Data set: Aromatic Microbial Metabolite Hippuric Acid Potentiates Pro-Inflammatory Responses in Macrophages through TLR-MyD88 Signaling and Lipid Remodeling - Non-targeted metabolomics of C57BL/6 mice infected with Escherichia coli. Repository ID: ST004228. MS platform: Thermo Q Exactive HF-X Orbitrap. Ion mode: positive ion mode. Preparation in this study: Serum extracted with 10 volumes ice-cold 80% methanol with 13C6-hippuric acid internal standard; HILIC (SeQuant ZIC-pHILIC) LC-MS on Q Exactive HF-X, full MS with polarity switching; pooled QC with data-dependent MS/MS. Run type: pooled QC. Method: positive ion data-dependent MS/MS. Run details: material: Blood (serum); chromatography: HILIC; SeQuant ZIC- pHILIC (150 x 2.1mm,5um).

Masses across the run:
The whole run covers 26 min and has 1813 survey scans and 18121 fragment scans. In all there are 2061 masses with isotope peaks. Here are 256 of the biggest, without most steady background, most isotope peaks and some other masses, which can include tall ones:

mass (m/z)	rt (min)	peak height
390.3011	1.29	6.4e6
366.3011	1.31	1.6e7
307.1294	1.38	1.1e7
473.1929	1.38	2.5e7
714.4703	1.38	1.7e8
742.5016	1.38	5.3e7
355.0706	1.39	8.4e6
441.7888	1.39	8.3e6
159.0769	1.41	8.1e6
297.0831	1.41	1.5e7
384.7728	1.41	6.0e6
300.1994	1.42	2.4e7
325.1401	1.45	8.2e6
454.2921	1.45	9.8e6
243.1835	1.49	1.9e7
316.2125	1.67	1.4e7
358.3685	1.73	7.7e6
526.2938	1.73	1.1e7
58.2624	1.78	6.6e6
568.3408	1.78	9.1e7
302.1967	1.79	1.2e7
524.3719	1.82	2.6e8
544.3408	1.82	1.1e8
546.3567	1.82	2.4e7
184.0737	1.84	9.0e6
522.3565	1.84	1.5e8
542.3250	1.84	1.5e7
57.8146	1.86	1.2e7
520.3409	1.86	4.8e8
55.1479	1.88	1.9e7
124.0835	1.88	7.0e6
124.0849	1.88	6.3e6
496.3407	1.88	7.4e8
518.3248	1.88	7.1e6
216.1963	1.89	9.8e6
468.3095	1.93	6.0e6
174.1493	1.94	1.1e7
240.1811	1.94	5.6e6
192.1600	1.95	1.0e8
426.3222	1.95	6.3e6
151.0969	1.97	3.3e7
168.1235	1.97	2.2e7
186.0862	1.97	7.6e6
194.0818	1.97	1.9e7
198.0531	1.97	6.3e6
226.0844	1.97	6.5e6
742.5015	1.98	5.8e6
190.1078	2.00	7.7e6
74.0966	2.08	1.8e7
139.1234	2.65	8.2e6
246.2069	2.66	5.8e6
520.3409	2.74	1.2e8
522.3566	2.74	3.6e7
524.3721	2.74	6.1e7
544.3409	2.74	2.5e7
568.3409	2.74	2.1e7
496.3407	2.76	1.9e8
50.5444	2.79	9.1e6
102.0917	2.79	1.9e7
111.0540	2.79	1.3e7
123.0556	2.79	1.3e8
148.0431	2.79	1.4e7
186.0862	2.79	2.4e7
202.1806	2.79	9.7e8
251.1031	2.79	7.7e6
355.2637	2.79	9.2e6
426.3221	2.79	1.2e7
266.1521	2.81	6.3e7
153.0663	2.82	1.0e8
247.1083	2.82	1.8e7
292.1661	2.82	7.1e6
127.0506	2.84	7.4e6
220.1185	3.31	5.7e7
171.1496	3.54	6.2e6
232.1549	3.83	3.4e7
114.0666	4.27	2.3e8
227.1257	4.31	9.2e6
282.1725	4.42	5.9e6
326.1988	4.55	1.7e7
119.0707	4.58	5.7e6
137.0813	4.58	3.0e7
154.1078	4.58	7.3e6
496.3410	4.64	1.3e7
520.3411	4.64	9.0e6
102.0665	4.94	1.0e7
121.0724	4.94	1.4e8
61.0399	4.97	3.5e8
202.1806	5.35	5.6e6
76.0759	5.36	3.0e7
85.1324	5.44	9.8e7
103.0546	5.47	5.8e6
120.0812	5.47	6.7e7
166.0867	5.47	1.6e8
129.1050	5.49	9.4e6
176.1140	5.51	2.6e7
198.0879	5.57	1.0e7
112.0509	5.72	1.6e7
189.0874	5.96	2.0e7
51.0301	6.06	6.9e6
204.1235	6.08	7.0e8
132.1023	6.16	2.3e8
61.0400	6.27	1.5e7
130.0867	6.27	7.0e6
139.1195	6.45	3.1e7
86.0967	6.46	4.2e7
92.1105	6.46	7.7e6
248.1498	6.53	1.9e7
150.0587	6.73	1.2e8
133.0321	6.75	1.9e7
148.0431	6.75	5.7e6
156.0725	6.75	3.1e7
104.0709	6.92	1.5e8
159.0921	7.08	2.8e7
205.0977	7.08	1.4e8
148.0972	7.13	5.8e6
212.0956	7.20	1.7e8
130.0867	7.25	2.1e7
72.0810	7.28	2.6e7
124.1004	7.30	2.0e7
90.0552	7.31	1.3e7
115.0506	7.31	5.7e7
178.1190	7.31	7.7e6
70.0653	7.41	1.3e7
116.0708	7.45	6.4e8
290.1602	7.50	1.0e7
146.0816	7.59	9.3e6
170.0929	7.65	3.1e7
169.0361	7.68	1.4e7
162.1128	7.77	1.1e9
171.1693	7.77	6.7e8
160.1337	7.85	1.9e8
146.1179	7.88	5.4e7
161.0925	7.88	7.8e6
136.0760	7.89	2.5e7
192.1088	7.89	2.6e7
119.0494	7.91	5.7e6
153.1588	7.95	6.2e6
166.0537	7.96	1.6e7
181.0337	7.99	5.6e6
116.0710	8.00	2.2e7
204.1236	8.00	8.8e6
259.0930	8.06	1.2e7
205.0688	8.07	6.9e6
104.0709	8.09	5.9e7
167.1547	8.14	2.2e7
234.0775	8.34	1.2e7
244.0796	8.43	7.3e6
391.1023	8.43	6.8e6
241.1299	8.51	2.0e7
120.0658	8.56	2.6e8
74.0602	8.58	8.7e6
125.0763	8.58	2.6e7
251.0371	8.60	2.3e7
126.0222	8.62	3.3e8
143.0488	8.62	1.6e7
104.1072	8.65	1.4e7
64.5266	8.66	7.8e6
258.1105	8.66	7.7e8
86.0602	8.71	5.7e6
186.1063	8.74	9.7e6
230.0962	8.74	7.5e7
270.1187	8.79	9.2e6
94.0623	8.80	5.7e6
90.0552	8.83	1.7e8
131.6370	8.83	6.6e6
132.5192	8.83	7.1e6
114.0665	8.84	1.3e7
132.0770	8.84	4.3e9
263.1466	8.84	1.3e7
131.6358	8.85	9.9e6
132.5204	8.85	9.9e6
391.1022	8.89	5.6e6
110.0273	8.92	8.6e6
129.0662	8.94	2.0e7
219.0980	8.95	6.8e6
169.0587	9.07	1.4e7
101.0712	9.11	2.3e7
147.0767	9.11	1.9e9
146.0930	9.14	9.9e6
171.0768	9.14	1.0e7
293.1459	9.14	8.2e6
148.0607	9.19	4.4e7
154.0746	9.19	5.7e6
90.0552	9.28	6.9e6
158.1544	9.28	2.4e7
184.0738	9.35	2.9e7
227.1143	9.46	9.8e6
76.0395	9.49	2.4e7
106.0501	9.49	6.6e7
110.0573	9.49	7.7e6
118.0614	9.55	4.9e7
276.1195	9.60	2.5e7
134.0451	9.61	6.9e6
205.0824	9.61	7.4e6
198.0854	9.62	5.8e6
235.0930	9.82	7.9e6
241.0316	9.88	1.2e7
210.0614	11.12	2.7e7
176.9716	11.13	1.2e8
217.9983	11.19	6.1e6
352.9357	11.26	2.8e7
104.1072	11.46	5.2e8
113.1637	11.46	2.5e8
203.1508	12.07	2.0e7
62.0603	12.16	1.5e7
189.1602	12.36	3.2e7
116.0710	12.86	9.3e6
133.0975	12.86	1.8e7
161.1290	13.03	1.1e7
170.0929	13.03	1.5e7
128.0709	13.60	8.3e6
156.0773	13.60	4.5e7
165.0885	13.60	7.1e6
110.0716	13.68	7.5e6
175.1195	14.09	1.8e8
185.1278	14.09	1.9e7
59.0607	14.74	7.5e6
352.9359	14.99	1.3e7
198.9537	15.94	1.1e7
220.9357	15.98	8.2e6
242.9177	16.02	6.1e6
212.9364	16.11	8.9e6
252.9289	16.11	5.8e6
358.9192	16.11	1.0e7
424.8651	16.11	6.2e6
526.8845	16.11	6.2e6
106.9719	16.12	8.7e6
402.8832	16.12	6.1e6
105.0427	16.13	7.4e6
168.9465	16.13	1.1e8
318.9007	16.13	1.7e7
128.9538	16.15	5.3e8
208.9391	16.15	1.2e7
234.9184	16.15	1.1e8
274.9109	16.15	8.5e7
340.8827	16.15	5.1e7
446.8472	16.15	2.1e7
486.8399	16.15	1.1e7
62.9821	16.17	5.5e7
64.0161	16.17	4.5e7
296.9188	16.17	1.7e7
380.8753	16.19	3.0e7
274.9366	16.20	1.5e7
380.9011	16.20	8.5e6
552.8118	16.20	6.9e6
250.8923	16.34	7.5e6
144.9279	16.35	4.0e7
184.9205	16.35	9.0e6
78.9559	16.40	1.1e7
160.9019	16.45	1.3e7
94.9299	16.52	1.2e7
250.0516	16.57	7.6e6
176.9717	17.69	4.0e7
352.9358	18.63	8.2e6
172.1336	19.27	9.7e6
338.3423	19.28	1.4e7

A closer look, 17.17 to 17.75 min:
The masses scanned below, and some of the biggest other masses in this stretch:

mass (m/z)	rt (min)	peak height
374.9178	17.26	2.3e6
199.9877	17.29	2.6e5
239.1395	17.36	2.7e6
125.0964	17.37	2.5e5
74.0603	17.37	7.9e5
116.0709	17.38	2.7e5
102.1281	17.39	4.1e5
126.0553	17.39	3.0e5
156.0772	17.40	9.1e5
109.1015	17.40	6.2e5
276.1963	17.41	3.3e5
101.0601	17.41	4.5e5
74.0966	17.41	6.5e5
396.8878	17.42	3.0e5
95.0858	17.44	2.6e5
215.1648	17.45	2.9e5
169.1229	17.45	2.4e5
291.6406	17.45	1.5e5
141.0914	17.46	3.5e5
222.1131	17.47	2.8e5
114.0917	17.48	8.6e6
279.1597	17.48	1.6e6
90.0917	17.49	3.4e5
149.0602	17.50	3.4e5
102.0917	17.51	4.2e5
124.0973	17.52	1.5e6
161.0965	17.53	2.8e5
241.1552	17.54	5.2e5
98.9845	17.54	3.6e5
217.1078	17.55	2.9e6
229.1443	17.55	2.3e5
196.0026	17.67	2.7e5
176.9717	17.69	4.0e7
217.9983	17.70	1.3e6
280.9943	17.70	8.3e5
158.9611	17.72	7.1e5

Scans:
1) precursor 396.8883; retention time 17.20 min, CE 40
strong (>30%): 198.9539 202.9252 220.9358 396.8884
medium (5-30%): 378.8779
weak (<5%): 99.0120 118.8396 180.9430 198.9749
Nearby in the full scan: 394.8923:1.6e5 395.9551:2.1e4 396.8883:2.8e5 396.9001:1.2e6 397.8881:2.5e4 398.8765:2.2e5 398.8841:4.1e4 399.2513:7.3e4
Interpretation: Likely inorganic or metal-containing ion. Confidence 0.80. The spectrum may be mixed.

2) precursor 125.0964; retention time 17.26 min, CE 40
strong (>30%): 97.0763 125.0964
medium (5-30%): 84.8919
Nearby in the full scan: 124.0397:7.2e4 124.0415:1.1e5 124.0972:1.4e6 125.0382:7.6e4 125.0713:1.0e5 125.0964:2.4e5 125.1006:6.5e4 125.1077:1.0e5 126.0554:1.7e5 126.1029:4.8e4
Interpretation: Ion formula probably C8H13O+. Another ion of the same compound would help confirm this. The spectrum may be mixed.

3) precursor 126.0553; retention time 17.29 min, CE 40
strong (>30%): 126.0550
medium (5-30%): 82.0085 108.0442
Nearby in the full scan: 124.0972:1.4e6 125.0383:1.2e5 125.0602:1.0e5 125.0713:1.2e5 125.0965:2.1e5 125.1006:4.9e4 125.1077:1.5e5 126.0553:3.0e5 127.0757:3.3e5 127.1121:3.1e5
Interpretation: Composition C6H8NO2+; not identified further. This scan alone may not settle the call. Confidence 0.94.
Peaks: 126.0550: C6H8NO2+ (precursor) | 108.0442: C6H6NO+
Chance of each structure for C6H7NO2 [M+H]+: 3-Hydroxypyridine-2-methanol, OCc1ncccc1O 0.07 | 6-(hydroxymethyl)pyridin-3-ol, OCc1ccc(O)cn1 0.03 | other 0.90

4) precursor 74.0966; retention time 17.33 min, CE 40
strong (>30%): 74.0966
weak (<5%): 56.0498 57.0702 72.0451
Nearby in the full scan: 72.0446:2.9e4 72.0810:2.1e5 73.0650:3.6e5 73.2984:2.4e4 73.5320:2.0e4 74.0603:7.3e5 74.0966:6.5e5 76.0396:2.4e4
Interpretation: Composition C4H12N+; not identified further. The spectrum may be mixed.

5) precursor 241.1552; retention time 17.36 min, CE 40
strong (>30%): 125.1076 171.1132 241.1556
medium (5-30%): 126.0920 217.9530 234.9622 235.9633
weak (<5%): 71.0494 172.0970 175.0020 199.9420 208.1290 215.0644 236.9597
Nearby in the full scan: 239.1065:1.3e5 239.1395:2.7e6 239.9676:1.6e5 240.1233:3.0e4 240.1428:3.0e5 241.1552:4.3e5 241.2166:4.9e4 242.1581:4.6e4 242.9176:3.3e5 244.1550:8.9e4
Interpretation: Ion formula probably C12H21N2O3+. Confidence 0.64.
Peaks: 241.1556: C12H21N2O3+ (precursor) | 171.1132: C8H15N2O2+ | 126.0920: C7H12NO+ | 125.1076: C7H13N2+

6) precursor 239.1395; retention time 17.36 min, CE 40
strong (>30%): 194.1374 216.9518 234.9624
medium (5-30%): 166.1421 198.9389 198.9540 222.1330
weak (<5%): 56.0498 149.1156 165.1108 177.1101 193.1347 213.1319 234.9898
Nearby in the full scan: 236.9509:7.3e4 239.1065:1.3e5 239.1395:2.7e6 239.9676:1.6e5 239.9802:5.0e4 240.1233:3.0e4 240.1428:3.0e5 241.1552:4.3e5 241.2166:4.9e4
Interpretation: Ion formula probably C12H19N2O3+. This spectrum alone may not be enough to confirm it. Some main peaks are unassigned, so the spectrum may be mixed.

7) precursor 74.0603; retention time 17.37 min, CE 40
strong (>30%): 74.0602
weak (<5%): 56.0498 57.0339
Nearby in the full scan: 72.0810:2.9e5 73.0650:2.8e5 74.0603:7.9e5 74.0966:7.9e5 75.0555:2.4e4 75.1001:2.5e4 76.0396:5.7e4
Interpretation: C3H8NO+; most likely C3H7NO as [M+H]+. No structure assigned. Confidence 0.89.
Peaks: 74.0602: C3H8NO+ (precursor) | 57.0339: C3H5O+ | 56.0498: C3H6N+
Chance of each structure for C3H7NO [M+H]+: Aminoacetone, CC(=O)CN 0.11 | Propanamide, CCC(N)=O 0.09 | 2-aminoprop-2-en-1-ol, C=C(N)CO 0.03 | other 0.77

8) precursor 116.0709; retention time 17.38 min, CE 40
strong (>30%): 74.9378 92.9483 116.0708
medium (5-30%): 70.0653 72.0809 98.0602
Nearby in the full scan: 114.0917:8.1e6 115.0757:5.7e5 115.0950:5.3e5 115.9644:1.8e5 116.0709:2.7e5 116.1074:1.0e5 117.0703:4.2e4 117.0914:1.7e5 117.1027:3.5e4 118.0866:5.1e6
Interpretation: Composition C5H10NO2+; not identified further. The spectrum may be mixed.

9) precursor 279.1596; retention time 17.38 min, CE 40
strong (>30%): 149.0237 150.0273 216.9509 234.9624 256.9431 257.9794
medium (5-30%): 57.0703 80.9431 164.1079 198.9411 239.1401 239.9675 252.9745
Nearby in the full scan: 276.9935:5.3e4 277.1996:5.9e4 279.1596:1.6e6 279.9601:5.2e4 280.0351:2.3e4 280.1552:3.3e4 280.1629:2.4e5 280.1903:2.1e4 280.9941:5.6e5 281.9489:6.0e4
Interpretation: Composition C16H23O4+; not identified further. Some main peaks are unassigned, so the spectrum may be mixed.

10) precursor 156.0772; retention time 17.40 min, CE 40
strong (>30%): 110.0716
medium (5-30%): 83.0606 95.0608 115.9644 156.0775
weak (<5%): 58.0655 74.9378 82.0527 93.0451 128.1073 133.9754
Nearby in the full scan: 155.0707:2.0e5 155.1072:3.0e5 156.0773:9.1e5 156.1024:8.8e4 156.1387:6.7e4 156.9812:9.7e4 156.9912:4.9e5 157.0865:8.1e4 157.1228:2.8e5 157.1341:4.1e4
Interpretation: [M+H]+ of histidine (C6H9N3O2); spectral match. NC(Cc1cnc[nH]1)C(=O)O.
Peaks: 156.0775: C6H10N3O2+ (precursor) | 110.0716: C5H8N3+ histidine immonium | 95.0608: C5H7N2+ | 93.0451: C5H5N2+ | 83.0606: C4H7N2+ from *Cc1cnc[nH]1

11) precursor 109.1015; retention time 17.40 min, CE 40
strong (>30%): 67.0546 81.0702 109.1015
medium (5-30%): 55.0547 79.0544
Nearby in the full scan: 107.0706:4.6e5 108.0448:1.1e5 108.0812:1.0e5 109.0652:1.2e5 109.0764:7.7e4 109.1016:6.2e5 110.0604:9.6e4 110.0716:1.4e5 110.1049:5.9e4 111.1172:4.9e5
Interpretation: Composition C8H13+; not identified further. Confidence 1.00.
Peaks: 109.1015: C8H13+ (precursor) | 81.0702: C6H9+ | 79.0544: C6H7+ | 67.0546: C5H7+ | 55.0547: C4H7+

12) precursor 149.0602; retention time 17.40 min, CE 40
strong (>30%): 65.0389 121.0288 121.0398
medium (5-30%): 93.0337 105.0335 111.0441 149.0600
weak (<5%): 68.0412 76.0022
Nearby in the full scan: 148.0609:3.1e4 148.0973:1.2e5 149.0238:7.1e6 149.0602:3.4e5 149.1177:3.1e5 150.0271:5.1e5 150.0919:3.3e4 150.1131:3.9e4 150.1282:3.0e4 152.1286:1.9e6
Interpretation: Composition C9H9O2+; not identified further. Confidence 1.00.
Peaks: 149.0600: C9H9O2+ (precursor) | 121.0288: C7H5O2+ | 111.0441: C6H7O2+ | 105.0335: C7H5O+ | 93.0337: C6H5O+ | 65.0389: C5H5+
Chance of each structure for C9H10O3 [M+H-H2O]+: Ethyl salicylate, CCOC(=O)c1ccccc1O 0.23 | 2-Ethoxybenzoic acid, CCOc1ccccc1C(=O)O 0.03 | other 0.74

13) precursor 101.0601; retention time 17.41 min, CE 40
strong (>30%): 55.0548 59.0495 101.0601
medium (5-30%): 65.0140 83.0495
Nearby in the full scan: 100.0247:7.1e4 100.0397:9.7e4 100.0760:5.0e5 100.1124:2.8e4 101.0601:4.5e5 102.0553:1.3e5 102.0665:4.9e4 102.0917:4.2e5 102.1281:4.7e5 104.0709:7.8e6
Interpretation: Tentatively 5-valerolactone, O=C1CCCCO1 or a related isomer (C5H8O2, [M+H]+). Confidence 0.52.
Peaks: 101.0601: C5H9O2+ (precursor) | 83.0495: C5H7O+ | 59.0495: C3H7O+ | 55.0548: C4H7+
Chance of each structure for C5H8O2 [M+H]+: 5-valerolactone, O=C1CCCCO1 0.48 | Gamma-Valerolactone, CC1CCC(=O)O1 0.12 | 1-(1-hydroxycyclopropyl)ethanone, CC(=O)C1(O)CC1 0.05 | other 0.35

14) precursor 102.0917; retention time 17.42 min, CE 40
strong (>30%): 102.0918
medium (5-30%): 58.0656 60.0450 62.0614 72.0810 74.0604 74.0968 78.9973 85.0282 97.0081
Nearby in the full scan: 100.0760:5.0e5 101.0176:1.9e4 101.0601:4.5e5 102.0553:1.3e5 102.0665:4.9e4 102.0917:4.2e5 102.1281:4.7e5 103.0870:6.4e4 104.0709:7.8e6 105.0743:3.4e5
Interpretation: Composition C5H12NO+; not identified further. Possibly formed in the source. Confidence 1.00.
Peaks: 102.0918: C5H12NO+ (precursor) | 74.0968: C4H12N+ | 74.0604: C3H8NO+ | 72.0810: C4H10N+ | 60.0450: C2H6NO+ | 58.0656: C3H8N+

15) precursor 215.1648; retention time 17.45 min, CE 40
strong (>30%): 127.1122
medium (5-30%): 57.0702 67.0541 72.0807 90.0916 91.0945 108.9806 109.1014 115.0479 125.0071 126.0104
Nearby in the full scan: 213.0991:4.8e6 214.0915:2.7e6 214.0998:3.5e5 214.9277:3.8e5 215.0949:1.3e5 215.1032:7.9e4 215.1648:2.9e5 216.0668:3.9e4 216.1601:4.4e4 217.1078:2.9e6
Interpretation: C12H23O3+; most likely C12H22O3 as [M+H]+. No structure assigned. Confidence 0.72. The spectrum may be mixed.
Peaks: 127.1122: C8H15O+ | 109.1014: C8H13+ | 67.0541: C5H7+ | 57.0702: C4H9+

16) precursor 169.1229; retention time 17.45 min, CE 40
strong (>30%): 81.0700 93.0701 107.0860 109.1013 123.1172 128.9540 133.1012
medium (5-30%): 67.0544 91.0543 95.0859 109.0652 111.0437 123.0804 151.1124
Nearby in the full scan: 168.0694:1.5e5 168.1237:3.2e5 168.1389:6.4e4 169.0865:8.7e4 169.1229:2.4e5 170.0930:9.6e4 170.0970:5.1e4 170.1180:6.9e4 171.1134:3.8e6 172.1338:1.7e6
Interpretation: C10H17O2+; most likely C10H16O2 as [M+H]+. No structure assigned. Confidence 0.95.
Peaks: 151.1124: C10H15O+ | 133.1012: C10H13+ | 123.1172: C9H15+ | 123.0804: C8H11O+ | 111.0437: C6H7O2+ | 109.1013: C8H13+ | 109.0652: C7H9O+ | 107.0860: C8H11+ | 95.0859: C7H11+ | 93.0701: C7H9+ | 91.0543: C7H7+ | 81.0700: C6H9+ | 67.0544: C5H7+

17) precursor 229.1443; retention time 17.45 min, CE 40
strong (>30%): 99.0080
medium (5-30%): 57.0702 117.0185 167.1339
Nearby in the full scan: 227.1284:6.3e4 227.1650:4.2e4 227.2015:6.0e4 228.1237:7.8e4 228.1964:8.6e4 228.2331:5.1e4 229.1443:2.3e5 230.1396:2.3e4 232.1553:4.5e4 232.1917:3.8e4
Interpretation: C12H21O4+; most likely C12H20O4 as [M+H]+. No structure assigned. Confidence 0.99.
Peaks: 117.0185: C4H5O4+ | 99.0080: C4H3O3+ | 57.0702: C4H9+

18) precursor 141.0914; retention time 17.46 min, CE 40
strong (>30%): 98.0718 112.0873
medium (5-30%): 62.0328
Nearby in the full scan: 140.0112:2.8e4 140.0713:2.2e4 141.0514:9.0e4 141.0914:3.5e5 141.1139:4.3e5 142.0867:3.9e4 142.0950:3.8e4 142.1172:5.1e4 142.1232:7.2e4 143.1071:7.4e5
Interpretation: Ion formula probably C8H13O2+. The spectrum may be mixed.

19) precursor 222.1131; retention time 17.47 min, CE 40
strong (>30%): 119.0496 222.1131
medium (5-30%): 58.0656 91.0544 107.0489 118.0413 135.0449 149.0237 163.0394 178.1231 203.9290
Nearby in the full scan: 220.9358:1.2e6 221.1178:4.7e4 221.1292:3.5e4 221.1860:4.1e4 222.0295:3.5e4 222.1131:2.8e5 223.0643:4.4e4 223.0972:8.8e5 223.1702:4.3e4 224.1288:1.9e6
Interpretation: C12H16NO3+; most likely C12H16NO3 as [M]+. No structure assigned. Confidence 0.76.
Peaks: 222.1131: C12H16NO3+ (precursor) | 178.1231: C11H16NO+ | 163.0394: C9H7O3+ | 149.0237: C8H5O3+ | 135.0449: C8H7O2+ | 119.0496: C8H7O+ | 118.0413: C8H6O+• | 107.0489: C7H7O+ | 91.0544: C7H7+ | 58.0656: C3H8N+
Chance of each structure for C12H16NO3 [M]+: C[N+](C)(C)CC(=O)c1ccc(C(=O)O)cc1 (in silico) 0.20 | other 0.80

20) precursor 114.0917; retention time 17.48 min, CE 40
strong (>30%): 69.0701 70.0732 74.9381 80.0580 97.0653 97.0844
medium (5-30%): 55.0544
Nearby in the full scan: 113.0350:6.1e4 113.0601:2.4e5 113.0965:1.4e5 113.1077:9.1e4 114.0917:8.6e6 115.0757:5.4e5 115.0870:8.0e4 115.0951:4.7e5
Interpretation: Composition C6H12NO+; not identified further. Confidence 1.00.
Peaks: 97.0653: C6H9O+ | 69.0701: C5H9+ | 55.0544: C4H7+

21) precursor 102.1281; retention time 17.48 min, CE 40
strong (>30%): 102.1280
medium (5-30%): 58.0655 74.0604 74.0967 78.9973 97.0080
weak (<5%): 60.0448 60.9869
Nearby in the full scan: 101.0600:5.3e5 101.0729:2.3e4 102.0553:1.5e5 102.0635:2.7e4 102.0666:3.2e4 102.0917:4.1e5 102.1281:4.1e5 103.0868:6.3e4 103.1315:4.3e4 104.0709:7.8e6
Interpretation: Ion formula probably C6H16N+. This spectrum alone may not be enough to confirm it. The spectrum may be mixed.

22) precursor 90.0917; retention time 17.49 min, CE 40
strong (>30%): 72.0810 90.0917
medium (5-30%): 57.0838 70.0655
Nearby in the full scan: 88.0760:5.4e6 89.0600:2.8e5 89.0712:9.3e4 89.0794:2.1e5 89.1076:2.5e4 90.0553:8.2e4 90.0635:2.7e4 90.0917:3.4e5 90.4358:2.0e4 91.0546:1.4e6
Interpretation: Composition C4H12NO+; not identified further. Confidence 1.00. Likely class: Organonitrogen compounds. Possibly formed in the source.
Peaks: 90.0917: C4H12NO+ (precursor) | 72.0810: C4H10N+

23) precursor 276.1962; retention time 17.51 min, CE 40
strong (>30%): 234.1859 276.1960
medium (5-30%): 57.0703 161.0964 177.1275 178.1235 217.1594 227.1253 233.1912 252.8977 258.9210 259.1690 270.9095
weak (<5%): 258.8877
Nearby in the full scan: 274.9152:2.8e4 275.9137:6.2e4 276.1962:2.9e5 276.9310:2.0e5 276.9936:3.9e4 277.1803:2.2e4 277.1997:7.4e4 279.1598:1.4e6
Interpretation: Composition C17H26NO2+; not identified further. Confidence 0.93.
Peaks: 276.1960: C17H26NO2+ (precursor) | 259.1690: C17H23O2+ | 234.1859: C15H24NO+ | 233.1912: C16H25O+ | 217.1594: C15H21O+ | 178.1235: C11H16NO+ | 177.1275: C12H17O+ | 161.0964: C11H13O+ | 57.0703: C4H9+
Chance of each structure for C17H25NO2 [M+H]+: CC(C)(C)c1cc(C2CC(=O)N2)cc(C(C)(C)C)c1O (in silico) 0.10 | 3-(3,5-ditert-butyl-2-hydroxyphenyl)prop-2-enamide, CC(C)(C)c1cc(C=CC(N)=O)c(O)c(C(C)(C)C)c1 0.03 | other 0.87

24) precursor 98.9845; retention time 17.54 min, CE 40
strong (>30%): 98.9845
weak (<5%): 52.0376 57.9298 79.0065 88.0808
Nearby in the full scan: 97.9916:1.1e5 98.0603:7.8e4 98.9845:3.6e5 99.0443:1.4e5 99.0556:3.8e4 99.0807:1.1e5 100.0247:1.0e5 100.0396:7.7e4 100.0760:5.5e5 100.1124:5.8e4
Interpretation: Ion formula probably H4O4P+. Possibly formed in the source.

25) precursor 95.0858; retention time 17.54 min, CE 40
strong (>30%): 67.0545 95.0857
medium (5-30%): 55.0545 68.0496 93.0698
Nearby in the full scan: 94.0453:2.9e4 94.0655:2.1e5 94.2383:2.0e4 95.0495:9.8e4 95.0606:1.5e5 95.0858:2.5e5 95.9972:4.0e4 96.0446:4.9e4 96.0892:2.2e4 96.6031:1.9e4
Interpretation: Composition C7H11+; not identified further. Confidence 0.99.
Peaks: 95.0857: C7H11+ (precursor) | 67.0545: C5H7+ | 55.0545: C4H7+

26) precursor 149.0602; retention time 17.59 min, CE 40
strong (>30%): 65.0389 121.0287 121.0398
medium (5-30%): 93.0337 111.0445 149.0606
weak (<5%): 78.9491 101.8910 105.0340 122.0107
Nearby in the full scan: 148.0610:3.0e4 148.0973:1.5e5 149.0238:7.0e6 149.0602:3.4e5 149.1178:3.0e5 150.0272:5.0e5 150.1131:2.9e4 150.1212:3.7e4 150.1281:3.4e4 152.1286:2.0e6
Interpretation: Composition C9H9O2+; not identified further. Confidence 1.00.
Peaks: 149.0606: C9H9O2+ (precursor) | 121.0287: C7H5O2+ | 111.0445: C6H7O2+ | 105.0340: C7H5O+ | 93.0337: C6H5O+ | 65.0389: C5H5+
Chance of each structure for C9H10O3 [M+H-H2O]+: Ethyl salicylate, CCOC(=O)c1ccccc1O 0.23 | 2-Ethoxybenzoic acid, CCOc1ccccc1C(=O)O 0.03 | other 0.74

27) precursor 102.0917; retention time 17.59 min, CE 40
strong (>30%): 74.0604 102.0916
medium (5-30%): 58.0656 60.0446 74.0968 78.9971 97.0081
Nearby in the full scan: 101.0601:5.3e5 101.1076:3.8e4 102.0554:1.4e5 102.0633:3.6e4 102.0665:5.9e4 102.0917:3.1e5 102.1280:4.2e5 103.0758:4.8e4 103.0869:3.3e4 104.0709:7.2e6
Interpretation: Composition C5H12NO+; not identified further. Possibly formed in the source. Confidence 1.00.
Peaks: 102.0916: C5H12NO+ (precursor) | 74.0968: C4H12N+ | 74.0604: C3H8NO+ | 60.0446: C2H6NO+ | 58.0656: C3H8N+

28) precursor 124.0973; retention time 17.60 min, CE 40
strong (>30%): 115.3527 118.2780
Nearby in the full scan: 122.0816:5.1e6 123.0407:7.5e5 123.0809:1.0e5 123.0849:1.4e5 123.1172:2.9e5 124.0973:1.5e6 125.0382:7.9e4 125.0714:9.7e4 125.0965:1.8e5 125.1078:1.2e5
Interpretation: Ion formula probably C4H14NO3+. Another ion of the same compound would help confirm this.

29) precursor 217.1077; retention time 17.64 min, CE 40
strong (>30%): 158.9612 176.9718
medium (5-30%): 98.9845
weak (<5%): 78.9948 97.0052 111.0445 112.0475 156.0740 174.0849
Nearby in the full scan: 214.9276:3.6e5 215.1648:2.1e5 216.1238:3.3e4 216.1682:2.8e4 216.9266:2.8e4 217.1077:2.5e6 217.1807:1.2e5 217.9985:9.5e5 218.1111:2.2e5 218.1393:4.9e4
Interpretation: Composition C10H17O5+; not identified further. Another ion of the same compound would help confirm this. Some main peaks are unassigned, so the spectrum may be mixed.

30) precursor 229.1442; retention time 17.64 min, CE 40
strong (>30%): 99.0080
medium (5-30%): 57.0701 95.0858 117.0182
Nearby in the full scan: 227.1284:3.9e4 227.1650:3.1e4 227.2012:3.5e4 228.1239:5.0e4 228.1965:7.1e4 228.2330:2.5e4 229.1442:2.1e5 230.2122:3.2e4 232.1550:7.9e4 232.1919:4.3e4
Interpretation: C12H21O4+; most likely C12H20O4 as [M+H]+. No structure assigned. Confidence 0.99. Likely class: Fatty Acyls.
Peaks: 117.0182: C4H5O4+ | 99.0080: C4H3O3+ | 95.0858: C7H11+ | 57.0701: C4H9+

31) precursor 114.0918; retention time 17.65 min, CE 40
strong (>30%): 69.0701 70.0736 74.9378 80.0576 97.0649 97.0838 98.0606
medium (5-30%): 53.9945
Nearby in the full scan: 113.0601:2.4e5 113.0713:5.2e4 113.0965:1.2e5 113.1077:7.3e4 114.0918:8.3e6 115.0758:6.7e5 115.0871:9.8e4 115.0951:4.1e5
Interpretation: C6H12NO+; most likely C6H11NO as [M+H]+. No structure assigned. Some main peaks are unassigned, so the spectrum may be mixed.

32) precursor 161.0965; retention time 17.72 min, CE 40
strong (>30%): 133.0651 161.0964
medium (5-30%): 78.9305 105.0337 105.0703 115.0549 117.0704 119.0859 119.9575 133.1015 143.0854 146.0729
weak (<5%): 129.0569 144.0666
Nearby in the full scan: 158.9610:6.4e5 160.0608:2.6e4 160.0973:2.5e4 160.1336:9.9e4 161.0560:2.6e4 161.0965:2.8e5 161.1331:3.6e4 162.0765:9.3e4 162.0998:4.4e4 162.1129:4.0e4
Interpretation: Composition C11H13O+; not identified further. Possibly formed in the source. Confidence 1.00.
Peaks: 161.0964: C11H13O+ (precursor) | 146.0729: C10H10O+• | 143.0854: C11H11+ | 133.1015: C10H13+ | 133.0651: C9H9O+ | 119.0859: C9H11+ | 117.0704: C9H9+ | 115.0549: C9H7+ | 105.0703: C8H9+ | 105.0337: C7H5O+

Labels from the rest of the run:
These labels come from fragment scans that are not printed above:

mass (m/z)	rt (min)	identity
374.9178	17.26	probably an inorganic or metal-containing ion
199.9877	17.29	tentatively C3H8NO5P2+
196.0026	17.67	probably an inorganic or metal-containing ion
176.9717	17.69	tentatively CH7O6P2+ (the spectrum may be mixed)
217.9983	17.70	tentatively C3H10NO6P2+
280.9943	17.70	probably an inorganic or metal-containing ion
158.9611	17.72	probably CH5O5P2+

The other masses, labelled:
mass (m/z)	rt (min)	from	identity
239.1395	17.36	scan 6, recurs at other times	tentatively C12H19N2O3+ (the spectrum may be mixed) (perhaps background, or a peak's tail)
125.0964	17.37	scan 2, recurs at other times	tentatively C8H13O+ (the spectrum may be mixed) (perhaps background, or a peak's tail)
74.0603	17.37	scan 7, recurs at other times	probably C3H7NO [M+H]+ (perhaps background, or a peak's tail)
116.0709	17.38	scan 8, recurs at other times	probably C5H10NO2+ (the spectrum may be mixed) (perhaps background, or a peak's tail)
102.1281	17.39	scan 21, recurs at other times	tentatively C6H16N+ (the spectrum may be mixed) (perhaps background, or a peak's tail)
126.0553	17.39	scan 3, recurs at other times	probably C6H8NO2+ (perhaps background, or a peak's tail)
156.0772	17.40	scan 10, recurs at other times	putatively histidine, C6H9N3O2 [M+H]+ (perhaps background, or a peak's tail)
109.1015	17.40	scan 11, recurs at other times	C8H13+ (perhaps background, or a peak's tail)
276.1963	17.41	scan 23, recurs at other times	C17H26NO2+ (perhaps background, or a peak's tail)
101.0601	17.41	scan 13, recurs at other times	tentatively 5-valerolactone or an isomer, C5H8O2 [M+H]+ (perhaps background, or a peak's tail)
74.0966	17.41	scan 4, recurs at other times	probably C4H12N+ (the spectrum may be mixed) (perhaps background, or a peak's tail)
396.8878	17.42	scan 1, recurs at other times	probably an inorganic or metal-containing ion (perhaps background, or a peak's tail)
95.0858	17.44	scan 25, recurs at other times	C7H11+ (perhaps background, or a peak's tail)
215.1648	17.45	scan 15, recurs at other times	probably C12H22O3 [M+H]+ (the spectrum may be mixed) (perhaps background, or a peak's tail)
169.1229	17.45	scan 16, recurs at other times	probably C10H16O2 [M+H]+ (perhaps background, or a peak's tail)
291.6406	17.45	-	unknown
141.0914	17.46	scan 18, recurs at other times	tentatively C8H13O2+ (the spectrum may be mixed) (perhaps background, or a peak's tail)
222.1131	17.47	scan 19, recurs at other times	probably C12H16NO3 [M]+ (perhaps background, or a peak's tail)
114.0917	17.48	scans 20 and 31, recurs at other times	probably C6H11NO [M+H]+ (the spectrum may be mixed) (perhaps background, or a peak's tail)
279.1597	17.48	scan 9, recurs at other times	probably C16H23O4+ (the spectrum may be mixed) (perhaps background, or a peak's tail)
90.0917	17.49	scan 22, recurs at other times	C4H12NO+ (perhaps background, or a peak's tail)
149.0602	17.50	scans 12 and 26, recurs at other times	C9H9O2+ (perhaps background, or a peak's tail)
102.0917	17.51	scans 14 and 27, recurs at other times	C5H12NO+ (perhaps background, or a peak's tail)
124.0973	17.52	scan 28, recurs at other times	tentatively C4H14NO3+ (perhaps background, or a peak's tail)
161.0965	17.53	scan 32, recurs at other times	C11H13O+ (perhaps background, or a peak's tail)
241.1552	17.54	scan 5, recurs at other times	tentatively C12H21N2O3+ (perhaps background, or a peak's tail)
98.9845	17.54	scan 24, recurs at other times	tentatively H4O4P+ (perhaps background, or a peak's tail)
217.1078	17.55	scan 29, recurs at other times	probably C10H17O5+ (the spectrum may be mixed) (perhaps background, or a peak's tail)
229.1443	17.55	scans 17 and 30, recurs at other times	probably C12H20O4 [M+H]+ (perhaps background, or a peak's tail)